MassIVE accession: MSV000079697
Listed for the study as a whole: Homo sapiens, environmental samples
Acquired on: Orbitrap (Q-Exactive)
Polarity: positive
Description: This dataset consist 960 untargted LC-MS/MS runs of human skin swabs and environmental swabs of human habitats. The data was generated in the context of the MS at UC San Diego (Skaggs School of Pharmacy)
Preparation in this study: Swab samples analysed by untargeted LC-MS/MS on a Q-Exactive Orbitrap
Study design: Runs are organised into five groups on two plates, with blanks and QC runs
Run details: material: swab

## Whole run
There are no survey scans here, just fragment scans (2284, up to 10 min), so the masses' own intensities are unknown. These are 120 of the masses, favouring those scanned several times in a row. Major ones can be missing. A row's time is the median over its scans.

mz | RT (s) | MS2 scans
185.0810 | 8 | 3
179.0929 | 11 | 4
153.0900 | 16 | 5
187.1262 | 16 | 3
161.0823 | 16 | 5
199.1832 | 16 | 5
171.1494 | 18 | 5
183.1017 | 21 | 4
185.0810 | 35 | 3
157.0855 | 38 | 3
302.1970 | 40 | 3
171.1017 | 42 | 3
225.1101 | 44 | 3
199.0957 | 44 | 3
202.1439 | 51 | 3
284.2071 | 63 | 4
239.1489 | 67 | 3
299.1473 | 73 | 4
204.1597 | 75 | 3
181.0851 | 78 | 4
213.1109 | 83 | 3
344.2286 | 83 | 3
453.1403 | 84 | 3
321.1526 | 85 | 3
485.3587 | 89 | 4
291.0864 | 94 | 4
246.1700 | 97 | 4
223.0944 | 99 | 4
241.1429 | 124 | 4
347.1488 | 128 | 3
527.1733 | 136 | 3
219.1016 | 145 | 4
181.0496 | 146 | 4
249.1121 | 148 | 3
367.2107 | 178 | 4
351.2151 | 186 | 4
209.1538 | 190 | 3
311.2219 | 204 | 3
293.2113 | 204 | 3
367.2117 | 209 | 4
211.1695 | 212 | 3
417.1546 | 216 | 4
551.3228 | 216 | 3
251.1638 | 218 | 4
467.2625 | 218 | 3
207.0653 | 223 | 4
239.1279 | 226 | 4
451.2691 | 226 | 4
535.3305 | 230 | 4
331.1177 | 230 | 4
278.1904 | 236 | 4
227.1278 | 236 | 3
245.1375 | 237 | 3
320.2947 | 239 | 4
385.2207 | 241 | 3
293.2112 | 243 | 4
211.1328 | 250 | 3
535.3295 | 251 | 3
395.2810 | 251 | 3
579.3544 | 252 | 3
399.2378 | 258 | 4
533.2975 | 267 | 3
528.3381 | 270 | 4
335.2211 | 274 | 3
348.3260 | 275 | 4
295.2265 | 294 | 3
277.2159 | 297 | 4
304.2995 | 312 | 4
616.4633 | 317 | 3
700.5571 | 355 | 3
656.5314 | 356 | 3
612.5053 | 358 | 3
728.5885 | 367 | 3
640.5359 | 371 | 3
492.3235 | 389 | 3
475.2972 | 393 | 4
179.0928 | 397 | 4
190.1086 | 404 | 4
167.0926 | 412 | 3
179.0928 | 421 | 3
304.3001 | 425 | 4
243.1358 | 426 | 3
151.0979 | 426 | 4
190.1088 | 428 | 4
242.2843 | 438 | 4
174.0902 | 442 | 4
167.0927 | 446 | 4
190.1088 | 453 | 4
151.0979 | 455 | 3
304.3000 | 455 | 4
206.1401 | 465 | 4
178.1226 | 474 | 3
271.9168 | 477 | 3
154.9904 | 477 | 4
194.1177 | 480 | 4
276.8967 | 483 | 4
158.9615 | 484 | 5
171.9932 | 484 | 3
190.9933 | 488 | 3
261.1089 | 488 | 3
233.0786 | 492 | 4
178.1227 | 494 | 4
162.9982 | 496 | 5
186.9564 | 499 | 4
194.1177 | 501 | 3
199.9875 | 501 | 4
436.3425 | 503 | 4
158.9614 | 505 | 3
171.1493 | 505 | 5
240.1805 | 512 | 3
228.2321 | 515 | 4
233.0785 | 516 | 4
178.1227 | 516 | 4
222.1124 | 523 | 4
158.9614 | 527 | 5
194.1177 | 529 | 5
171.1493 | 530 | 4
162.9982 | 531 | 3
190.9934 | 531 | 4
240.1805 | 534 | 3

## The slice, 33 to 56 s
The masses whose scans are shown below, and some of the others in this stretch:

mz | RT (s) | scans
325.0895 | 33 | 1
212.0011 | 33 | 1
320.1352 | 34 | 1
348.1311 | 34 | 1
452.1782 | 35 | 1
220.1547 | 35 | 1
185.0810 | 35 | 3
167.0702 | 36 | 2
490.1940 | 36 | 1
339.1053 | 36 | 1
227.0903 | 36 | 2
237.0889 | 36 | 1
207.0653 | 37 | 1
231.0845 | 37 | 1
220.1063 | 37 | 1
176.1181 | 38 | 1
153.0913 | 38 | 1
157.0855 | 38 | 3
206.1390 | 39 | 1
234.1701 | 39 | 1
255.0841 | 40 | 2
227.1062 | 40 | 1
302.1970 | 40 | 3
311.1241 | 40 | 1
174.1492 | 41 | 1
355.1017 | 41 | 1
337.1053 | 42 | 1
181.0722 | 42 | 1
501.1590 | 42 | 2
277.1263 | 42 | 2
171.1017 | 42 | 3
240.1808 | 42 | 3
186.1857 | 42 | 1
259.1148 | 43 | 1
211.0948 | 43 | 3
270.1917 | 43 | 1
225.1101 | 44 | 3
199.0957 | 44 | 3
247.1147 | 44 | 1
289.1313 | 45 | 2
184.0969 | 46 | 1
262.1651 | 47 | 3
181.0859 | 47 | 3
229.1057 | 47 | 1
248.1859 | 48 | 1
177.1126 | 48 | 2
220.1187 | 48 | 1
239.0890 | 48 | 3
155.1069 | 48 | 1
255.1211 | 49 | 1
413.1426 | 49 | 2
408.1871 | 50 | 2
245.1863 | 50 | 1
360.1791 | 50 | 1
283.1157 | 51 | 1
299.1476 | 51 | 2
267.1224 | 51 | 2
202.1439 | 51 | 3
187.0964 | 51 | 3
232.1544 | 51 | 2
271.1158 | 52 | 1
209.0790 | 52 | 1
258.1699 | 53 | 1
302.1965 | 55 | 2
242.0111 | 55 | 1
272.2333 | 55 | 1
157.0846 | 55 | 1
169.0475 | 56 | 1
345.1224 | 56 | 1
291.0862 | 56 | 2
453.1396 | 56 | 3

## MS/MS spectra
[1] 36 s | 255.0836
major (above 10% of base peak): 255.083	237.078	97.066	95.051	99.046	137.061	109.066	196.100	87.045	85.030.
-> Composition C10H16NaO6+; not identified further. This ion alone may not settle the call.

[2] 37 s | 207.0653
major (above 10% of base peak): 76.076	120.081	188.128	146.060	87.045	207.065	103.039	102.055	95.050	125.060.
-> By mass alone: 125.060 C7H9O2+, 102.055 C4H8NO2+, 95.050 C6H7O+, 87.045 C4H7O2+, 76.076 C3H10NO+.

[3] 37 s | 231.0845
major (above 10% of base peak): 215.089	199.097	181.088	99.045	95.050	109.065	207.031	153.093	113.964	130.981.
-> Tentative composition C8H16NaO6+. This ion alone may not settle the call.

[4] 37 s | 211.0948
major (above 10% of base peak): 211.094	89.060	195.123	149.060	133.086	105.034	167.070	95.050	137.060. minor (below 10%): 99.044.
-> Tentative composition C9H16NaO4+. A better scan would help confirm this. Estimated probability 0.82.
Fragment ions:
- 89.060 C4H9O2+
- 95.050 C6H7O+
- 99.044 C5H7O2+
- 105.034 C7H5O+
- 133.086 C6H13O3+
- 137.060 C8H9O2+
- 211.094 precursor

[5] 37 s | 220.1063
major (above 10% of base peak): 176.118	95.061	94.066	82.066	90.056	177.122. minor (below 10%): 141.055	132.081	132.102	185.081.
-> Ion C11H14N3O2+, likely [M+H]+ of C11H13N3O2; structure open. Estimated probability 0.75.
Fragment ions:
- 82.066 C5H8N+
- 90.056 C3H8NO2+
- 94.066 C6H8N+
- 95.061 C5H7N2+
- 132.081 C9H10N+
- 176.118 C10H14N3+

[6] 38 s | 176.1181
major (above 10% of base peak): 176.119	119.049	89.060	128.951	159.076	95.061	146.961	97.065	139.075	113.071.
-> Tentative composition C10H14N3+. A better scan would help confirm this. Some main peaks are unassigned, so the spectrum may be mixed.

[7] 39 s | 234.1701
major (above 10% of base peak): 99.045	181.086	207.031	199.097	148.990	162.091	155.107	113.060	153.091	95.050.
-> Tentative composition C11H24NO4+. Some main peaks are unassigned, so the spectrum may be mixed.

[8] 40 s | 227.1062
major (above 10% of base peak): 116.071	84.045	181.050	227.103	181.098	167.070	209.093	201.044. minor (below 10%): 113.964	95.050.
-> Tentative composition C15H15O2+. The call may need more than this one scan. Some main peaks are unassigned, so the spectrum may be mixed.

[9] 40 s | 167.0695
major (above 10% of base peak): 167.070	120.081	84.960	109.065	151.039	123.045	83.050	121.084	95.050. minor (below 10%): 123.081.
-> By mass alone: 123.045 C7H7O2+, 109.065 C7H9O+, 95.050 C6H7O+, 83.050 C5H7O+.

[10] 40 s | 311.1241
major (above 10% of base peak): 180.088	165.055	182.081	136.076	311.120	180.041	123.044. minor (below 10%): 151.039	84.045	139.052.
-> Likely Glutamyltyrosine, NC(CCC(=O)NC(Cc1ccc(O)cc1)C(=O)O)C(=O)O (C14H18N2O6, [M+H]+). Estimated probability 0.87.
Ranked candidates for C14H18N2O6 [M+H]+:
- 0.87 Glutamyltyrosine, NC(CCC(=O)NC(Cc1ccc(O)cc1)C(=O)O)C(=O)O
- 0.13 not listed
Fragment ions:
- 84.045 C4H6NO+
- 123.044 C7H7O2+
- 136.076 C8H10NO+ tyrosine immonium
- 151.039 C8H7O3+
- 165.055 C9H9O3+ (*C(Cc1ccc(O)cc1)C(=O)O)
- 180.041 C9H8O4+•
- 182.081 C9H12NO3+ (*NC(Cc1ccc(O)cc1)C(=O)O)

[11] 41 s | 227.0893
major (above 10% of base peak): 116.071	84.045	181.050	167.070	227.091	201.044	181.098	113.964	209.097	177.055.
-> Tentative composition C11H15O5+. Some main peaks are unassigned, so the spectrum may be mixed.

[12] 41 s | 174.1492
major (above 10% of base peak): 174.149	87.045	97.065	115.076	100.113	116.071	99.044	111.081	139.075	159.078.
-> Ion C9H20NO2+, likely [M+H]+ of C9H19NO2; structure open. Estimated probability 0.76.
Fragment ions:
- 87.045 C4H7O2+
- 97.065 C6H9O+
- 100.113 C6H14N+
- 111.081 C7H11O+
- 115.076 C6H11O2+
- 116.071 C5H10NO2+
- 174.149 precursor

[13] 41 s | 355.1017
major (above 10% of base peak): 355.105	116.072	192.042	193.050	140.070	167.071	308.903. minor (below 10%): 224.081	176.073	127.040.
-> Precursor loses C6H10O5 to 193.050. By mass alone: 127.040 C6H7O3+.

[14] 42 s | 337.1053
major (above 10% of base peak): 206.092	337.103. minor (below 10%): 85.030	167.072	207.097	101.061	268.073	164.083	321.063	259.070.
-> Tentative composition C12H21N2O7S+. A better scan would help confirm this.

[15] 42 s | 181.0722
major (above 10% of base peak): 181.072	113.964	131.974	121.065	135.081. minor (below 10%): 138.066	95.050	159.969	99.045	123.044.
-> Tentative composition C7H9N4O2+.

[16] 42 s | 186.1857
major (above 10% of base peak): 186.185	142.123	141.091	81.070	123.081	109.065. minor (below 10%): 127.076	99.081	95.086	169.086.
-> Likely inorganic or metal-containing ion. A better scan would help confirm this. Estimated probability 0.78.

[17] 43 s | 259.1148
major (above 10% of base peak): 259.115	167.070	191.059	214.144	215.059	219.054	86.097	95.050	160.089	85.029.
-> By mass alone: 95.050 C6H7O+.

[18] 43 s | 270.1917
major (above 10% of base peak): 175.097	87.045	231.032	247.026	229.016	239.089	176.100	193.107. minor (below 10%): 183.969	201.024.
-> Ion C11H28NO6+, likely [M+NH4]+ of C11H24O6; structure open. A better scan would help confirm this. Estimated probability 0.74.
Fragment ions:
- 87.045 C4H7O2+
- 175.097 C8H15O4+
- 193.107 C8H17O5+

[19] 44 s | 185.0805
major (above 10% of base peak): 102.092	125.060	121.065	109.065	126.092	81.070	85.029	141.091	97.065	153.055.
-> Ion C9H13O4+, likely [M+H]+ of C9H12O4; structure open. Estimated probability 0.79.
Ranked candidates for C9H12O4 [M+H]+:
- 0.15 Vanylglycol, COc1cc(C(O)CO)ccc1O
- 0.85 not listed
Fragment ions:
- 81.070 C6H9+
- 85.029 C4H5O2+
- 97.065 C6H9O+
- 109.065 C7H9O+
- 121.065 C8H9O+
- 125.060 C7H9O2+
- 141.091 C8H13O2+
- 153.055 C8H9O3+

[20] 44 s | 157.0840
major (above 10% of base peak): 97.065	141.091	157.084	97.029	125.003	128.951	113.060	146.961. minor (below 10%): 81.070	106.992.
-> Tentative composition C6H14NaO3+. The call may need more than this one scan.

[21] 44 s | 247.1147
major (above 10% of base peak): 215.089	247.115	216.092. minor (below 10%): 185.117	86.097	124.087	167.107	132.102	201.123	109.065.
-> Tentative composition C9H20NaO6+. A better scan would help confirm this. Estimated probability 0.77.
Fragment ions:
- 215.089 C8H16NaO5+
- 247.115 precursor

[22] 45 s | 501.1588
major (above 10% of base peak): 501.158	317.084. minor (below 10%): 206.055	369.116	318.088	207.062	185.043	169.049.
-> [M+Na]+ of C20H30O13; a weak lead is COc1cc(OC)c(OC2OC(COC3OCC(O)(CO)C3O)C(O)C(O)C2O)c(OC)c1 or something close to it. Estimated probability 0.51.
Fragment ions:
- 206.055 C9H11NaO4+•
- 207.062 C9H12NaO4+
- 317.084 C11H18NaO9+
- 369.116 C15H22NaO9+
- 501.158 precursor

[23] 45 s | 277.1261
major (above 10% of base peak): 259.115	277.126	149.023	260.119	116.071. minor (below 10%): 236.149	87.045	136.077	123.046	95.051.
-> Ion C10H22NaO7+, likely [M+Na]+ of C10H22O7; structure open. Estimated probability 0.73.
Fragment ions:
- 87.045 C4H7O2+
- 259.115 C10H20NaO6+
- 277.126 precursor

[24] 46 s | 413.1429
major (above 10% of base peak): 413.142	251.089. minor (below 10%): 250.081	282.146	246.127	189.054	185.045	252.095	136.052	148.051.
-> [M+Na]+ of C17H26O10; a weak lead is COc1cc(CC(O)CO)cc(OC)c1OC1OC(CO)C(O)C(O)C1O or something close to it. Estimated probability 0.67.
Fragment ions:
- 136.052 C8H8O2+•
- 185.045 C8H9O5+
- 189.054 C11H9O3+
- 250.081 C11H15NaO5+•
- 251.089 C11H16NaO5+
- 282.146 C15H22O5+•
- 413.142 precursor

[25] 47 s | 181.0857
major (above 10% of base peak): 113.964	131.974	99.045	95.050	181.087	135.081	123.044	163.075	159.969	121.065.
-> Tentative composition C10H13O3+. Estimated probability 0.67.
Fragment ions:
- 95.050 C6H7O+
- 99.045 C5H7O2+
- 121.065 C8H9O+
- 123.044 C7H7O2+
- 135.081 C9H11O+
- 163.075 C10H11O2+
- 181.087 precursor

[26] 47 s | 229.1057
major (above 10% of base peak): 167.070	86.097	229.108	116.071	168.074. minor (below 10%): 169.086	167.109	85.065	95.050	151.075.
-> By mass alone: 86.097 C5H12N+.

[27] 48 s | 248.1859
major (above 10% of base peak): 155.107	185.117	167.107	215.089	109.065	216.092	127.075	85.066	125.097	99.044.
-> Tentative composition C12H26NO4+. Estimated probability 0.62.
Fragment ions:
- 99.044 C5H7O2+
- 109.065 C7H9O+
- 125.097 C8H13O+
- 127.075 C7H11O2+
- 155.107 C9H15O2+
- 167.107 C10H15O2+
- 185.117 C10H17O3+

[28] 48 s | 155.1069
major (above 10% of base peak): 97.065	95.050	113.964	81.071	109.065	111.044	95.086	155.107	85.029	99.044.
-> Ion C9H15O2+, likely [M+H]+ of C9H14O2; structure open. Estimated probability 0.83.
Fragment ions:
- 81.071 C6H9+
- 85.029 C4H5O2+
- 95.050 C6H7O+
- 95.086 C7H11+
- 97.065 C6H9O+
- 99.044 C5H7O2+
- 109.065 C7H9O+
- 111.044 C6H7O2+
- 155.107 precursor

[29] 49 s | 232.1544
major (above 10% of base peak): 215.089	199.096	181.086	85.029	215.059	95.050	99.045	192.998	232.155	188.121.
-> Composition C11H22NO4+; not identified further. A better scan would help confirm this. Some main peaks are unassigned, so the spectrum may be mixed.

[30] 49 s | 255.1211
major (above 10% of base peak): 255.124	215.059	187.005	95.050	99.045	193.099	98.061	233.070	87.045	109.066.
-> Tentative composition C13H19O5+. The call may need more than this one scan.

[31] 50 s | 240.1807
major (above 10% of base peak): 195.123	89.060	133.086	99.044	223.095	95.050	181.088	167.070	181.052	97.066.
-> Likely 3,6,9,12-Tetraoxatetradecan-1-ol, CCOCCOCCOCCOCCO (C10H22O5, [M+NH4]+). Estimated probability 0.72. Class: Organooxygen compounds. A better scan would help confirm this.
Ranked candidates for C10H22O5 [M+NH4]+:
- 0.72 3,6,9,12-Tetraoxatetradecan-1-ol, CCOCCOCCOCCOCCO
- 0.28 not listed
Fragment ions:
- 89.060 C4H9O2+
- 95.050 C6H7O+
- 99.044 C5H7O2+
- 195.123 C8H19O5+

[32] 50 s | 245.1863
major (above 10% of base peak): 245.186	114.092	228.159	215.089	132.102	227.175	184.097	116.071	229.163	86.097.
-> Ion C12H25N2O3+, likely [M+H]+ of C12H24N2O3; structure open. Estimated probability 0.81.
Ranked candidates for C12H24N2O3 [M+H]+:
- 0.38 N-(6-aminohexanoyl)-6-aminohexanoic acid, NCCCCCC(=O)NCCCCCC(=O)O
- 0.04 5-[(5-amino-2-methylpentanoyl)amino]-2-methylpentanoic acid, CC(CCCNC(=O)C(C)CCCN)C(=O)O
- 0.04 6-[(5-amino-2-methylpentanoyl)amino]hexanoic acid, CC(CCCN)C(=O)NCCCCCC(=O)O
- 0.54 not listed
Fragment ions:
- 86.097 C5H12N+
- 114.092 C6H12NO+
- 116.071 C5H10NO2+
- 132.102 C6H14NO2+
- 227.175 C12H23N2O2+
- 228.159 C12H22NO3+
- 245.186 precursor

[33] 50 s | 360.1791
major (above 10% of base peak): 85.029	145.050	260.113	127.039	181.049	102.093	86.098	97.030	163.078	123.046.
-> Tentative composition C20H26NO5+. A better scan would help confirm this. Estimated probability 0.67.
Ranked candidates for C20H25NO5 [M+H]+:
- 0.13 CCCCC(NCc1c(O)ccc2c3c(c(=O)oc12)CCCC3)C(=O)O
- 0.06 CC(C)CC(NCc1c(O)ccc2c3c(c(=O)oc12)CCCC3)C(=O)O
- 0.03 CCC(C)C(NCc1c(O)ccc2c3c(c(=O)oc12)CCCC3)C(=O)O
- 0.78 not listed
Fragment ions:
- 85.029 C4H5O2+
- 127.039 C6H7O3+
- 145.050 C6H9O4+
- 181.049 C9H9O4+

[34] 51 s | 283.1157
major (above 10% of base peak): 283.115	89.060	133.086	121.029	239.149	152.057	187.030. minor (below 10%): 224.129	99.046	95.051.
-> Tentative composition C12H20NaO6+.

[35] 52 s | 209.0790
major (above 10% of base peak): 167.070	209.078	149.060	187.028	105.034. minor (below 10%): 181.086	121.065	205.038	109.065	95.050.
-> Tentative composition C9H14NaO4+. A better scan would help confirm this. Estimated probability 0.71.
Fragment ions:
- 95.050 C6H7O+
- 105.034 C7H5O+
- 109.065 C7H9O+
- 121.065 C8H9O+
- 149.060 C9H9O2+
- 167.070 C9H11O3+
- 209.078 precursor

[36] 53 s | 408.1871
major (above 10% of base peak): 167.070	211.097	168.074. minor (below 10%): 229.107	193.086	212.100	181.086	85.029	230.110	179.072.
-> Elutes with scan 24, and the two masses fit one molecule, C17H26O10, as [M+Na]+ there and [M+NH4]+ here. [M+NH4]+ of C17H26O10; a weak lead is COc1cc(CC(O)CO)cc(OC)c1OC1OC(CO)C(O)C(O)C1O or something close to it. Estimated probability 0.53.
Fragment ions:
- 167.070 C9H11O3+
- 193.086 C11H13O3+
- 211.097 C11H15O4+
- 229.107 C11H17O5+

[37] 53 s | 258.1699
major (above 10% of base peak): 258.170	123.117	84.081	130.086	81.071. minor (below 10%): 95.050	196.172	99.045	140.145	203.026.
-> Tentative composition C13H24NO4+. A better scan would help confirm this. Estimated probability 0.74.
Fragment ions:
- 81.071 C6H9+
- 84.081 C5H10N+
- 95.050 C6H7O+
- 123.117 C9H15+
- 130.086 C6H12NO2+
- 258.170 precursor

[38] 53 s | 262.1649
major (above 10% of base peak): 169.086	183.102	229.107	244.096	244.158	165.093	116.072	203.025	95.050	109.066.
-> Ion C12H24NO5+, likely [M+NH4]+ of C12H20O5; structure open.

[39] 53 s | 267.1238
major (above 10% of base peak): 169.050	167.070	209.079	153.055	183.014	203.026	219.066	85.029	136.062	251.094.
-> By mass alone: 85.029 C4H5O2+.

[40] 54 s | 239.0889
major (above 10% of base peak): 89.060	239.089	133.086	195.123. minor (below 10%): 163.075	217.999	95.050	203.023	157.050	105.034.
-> Ion C10H16NaO5+, likely [M+Na]+ of C10H16O5; structure open. A better scan would help confirm this. Estimated probability 0.77.
Fragment ions:
- 89.060 C4H9O2+
- 95.050 C6H7O+
- 105.034 C7H5O+
- 133.086 C6H13O3+
- 157.050 C7H9O4+
- 163.075 C10H11O2+
- 239.089 precursor

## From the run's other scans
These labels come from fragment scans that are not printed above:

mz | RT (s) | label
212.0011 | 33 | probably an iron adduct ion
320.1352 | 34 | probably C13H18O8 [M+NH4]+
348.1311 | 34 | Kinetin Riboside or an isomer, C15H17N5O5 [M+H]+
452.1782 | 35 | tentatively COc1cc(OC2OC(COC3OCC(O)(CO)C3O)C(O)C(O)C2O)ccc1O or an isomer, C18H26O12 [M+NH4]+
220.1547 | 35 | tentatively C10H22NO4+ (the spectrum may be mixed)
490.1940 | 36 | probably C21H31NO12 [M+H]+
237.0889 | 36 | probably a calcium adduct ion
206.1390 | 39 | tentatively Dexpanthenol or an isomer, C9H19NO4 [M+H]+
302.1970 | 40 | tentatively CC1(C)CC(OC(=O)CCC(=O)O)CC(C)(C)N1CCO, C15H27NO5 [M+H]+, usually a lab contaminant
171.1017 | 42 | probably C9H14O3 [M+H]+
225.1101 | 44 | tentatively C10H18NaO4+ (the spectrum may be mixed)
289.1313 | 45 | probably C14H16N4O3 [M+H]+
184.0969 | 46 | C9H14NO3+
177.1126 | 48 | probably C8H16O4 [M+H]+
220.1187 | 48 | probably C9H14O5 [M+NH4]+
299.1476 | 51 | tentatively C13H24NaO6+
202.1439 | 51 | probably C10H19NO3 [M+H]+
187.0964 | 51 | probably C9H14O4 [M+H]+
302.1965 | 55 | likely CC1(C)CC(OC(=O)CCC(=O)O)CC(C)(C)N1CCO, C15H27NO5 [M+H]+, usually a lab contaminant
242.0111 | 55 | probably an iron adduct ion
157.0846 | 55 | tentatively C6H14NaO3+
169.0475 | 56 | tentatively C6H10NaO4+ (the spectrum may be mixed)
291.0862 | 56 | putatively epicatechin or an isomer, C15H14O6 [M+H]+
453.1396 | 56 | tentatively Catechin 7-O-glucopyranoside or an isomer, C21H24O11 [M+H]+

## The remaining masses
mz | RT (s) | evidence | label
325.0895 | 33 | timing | probably [M+Na]+ of the molecule that gives 320.1352 (C13H18O8)
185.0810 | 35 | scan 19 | probably C9H12O4 [M+H]+
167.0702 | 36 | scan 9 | unknown
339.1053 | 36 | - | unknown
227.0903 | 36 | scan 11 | tentatively C11H15O5+ (the spectrum may be mixed)
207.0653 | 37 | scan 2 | unknown
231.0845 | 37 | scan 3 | tentatively C8H16NaO6+
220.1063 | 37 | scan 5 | probably C11H13N3O2 [M+H]+
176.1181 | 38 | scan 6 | tentatively C10H14N3+ (the spectrum may be mixed)
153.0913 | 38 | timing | probably [M+H-H2O]+ of the molecule that gives 171.1017 (C9H14O3)
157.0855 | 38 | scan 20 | tentatively C6H14NaO3+
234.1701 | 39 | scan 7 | tentatively C11H24NO4+ (the spectrum may be mixed)
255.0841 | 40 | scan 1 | probably C10H16NaO6+
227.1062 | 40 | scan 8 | tentatively C15H15O2+ (the spectrum may be mixed)
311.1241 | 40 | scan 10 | likely Glutamyltyrosine, C14H18N2O6 [M+H]+
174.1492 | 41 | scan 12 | probably C9H19NO2 [M+H]+
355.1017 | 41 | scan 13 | unknown
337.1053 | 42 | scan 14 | tentatively C12H21N2O7S+
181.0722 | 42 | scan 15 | tentatively C7H9N4O2+
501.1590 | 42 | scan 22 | tentatively COc1cc(OC)c(OC2OC(COC3OCC(O)(CO)C3O)C(O)C(O)C2O)c(OC)c1 or an isomer, C20H30O13 [M+Na]+
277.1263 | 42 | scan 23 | probably C10H22O7 [M+Na]+
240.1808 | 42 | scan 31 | likely 3,6,9,12-Tetraoxatetradecan-1-ol, C10H22O5 [M+NH4]+, usually a lab contaminant
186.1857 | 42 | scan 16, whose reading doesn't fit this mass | unknown
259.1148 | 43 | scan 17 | unknown
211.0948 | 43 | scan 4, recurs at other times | tentatively C9H16NaO4+ (perhaps background, or a peak's tail)
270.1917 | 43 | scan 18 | probably C11H24O6 [M+NH4]+
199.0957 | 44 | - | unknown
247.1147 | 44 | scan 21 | tentatively C9H20NaO6+
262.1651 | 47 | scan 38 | probably C12H20O5 [M+NH4]+
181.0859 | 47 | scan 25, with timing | probably [M+H-2H2O]+ of the molecule that gives 239.0890 (C10H16O5)
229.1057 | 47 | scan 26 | unknown
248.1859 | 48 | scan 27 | tentatively C12H26NO4+
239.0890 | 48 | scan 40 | probably C10H16O5 [M+Na]+
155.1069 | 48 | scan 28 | probably C9H14O2 [M+H]+
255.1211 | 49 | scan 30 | tentatively C13H19O5+
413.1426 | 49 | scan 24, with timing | probably [M+Na]+ of the molecule that gives 408.1871 (tentatively COc1cc(CC(O)CO)cc(OC)c1OC1OC(CO)C(O)C(O)C1O or an isomer)
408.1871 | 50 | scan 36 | tentatively COc1cc(CC(O)CO)cc(OC)c1OC1OC(CO)C(O)C(O)C1O or an isomer, C17H26O10 [M+NH4]+
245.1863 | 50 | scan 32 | probably C12H24N2O3 [M+H]+
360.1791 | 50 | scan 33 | tentatively C20H26NO5+
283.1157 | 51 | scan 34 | tentatively C12H20NaO6+
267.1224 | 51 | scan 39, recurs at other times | unknown (perhaps background, or a peak's tail)
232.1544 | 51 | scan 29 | probably C11H22NO4+ (the spectrum may be mixed)
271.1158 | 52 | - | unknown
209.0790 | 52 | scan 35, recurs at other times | tentatively C9H14NaO4+ (perhaps background, or a peak's tail)
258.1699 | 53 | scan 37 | tentatively C13H24NO4+
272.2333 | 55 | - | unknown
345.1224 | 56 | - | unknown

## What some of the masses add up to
- At 34 s, 2 masses probably come from one molecule, C13H18O8: 320.1352 [M+NH4]+ and 325.0895 [M+Na]+.
- At 42 s, 2 masses probably come from one molecule, C9H14O3: 171.1017 [M+H]+ and 153.0913 [M+H-H2O]+.
- At 48 s, 2 masses probably come from one molecule, C10H16O5: 239.0890 [M+Na]+ and 181.0859 [M+H-2H2O]+.
- At 50 s, 2 masses probably come from one molecule, tentatively COc1cc(CC(O)CO)cc(OC)c1OC1OC(CO)C(O)C(O)C1O or an isomer (C17H26O10): 408.1871 [M+NH4]+ and 413.1426 [M+Na]+.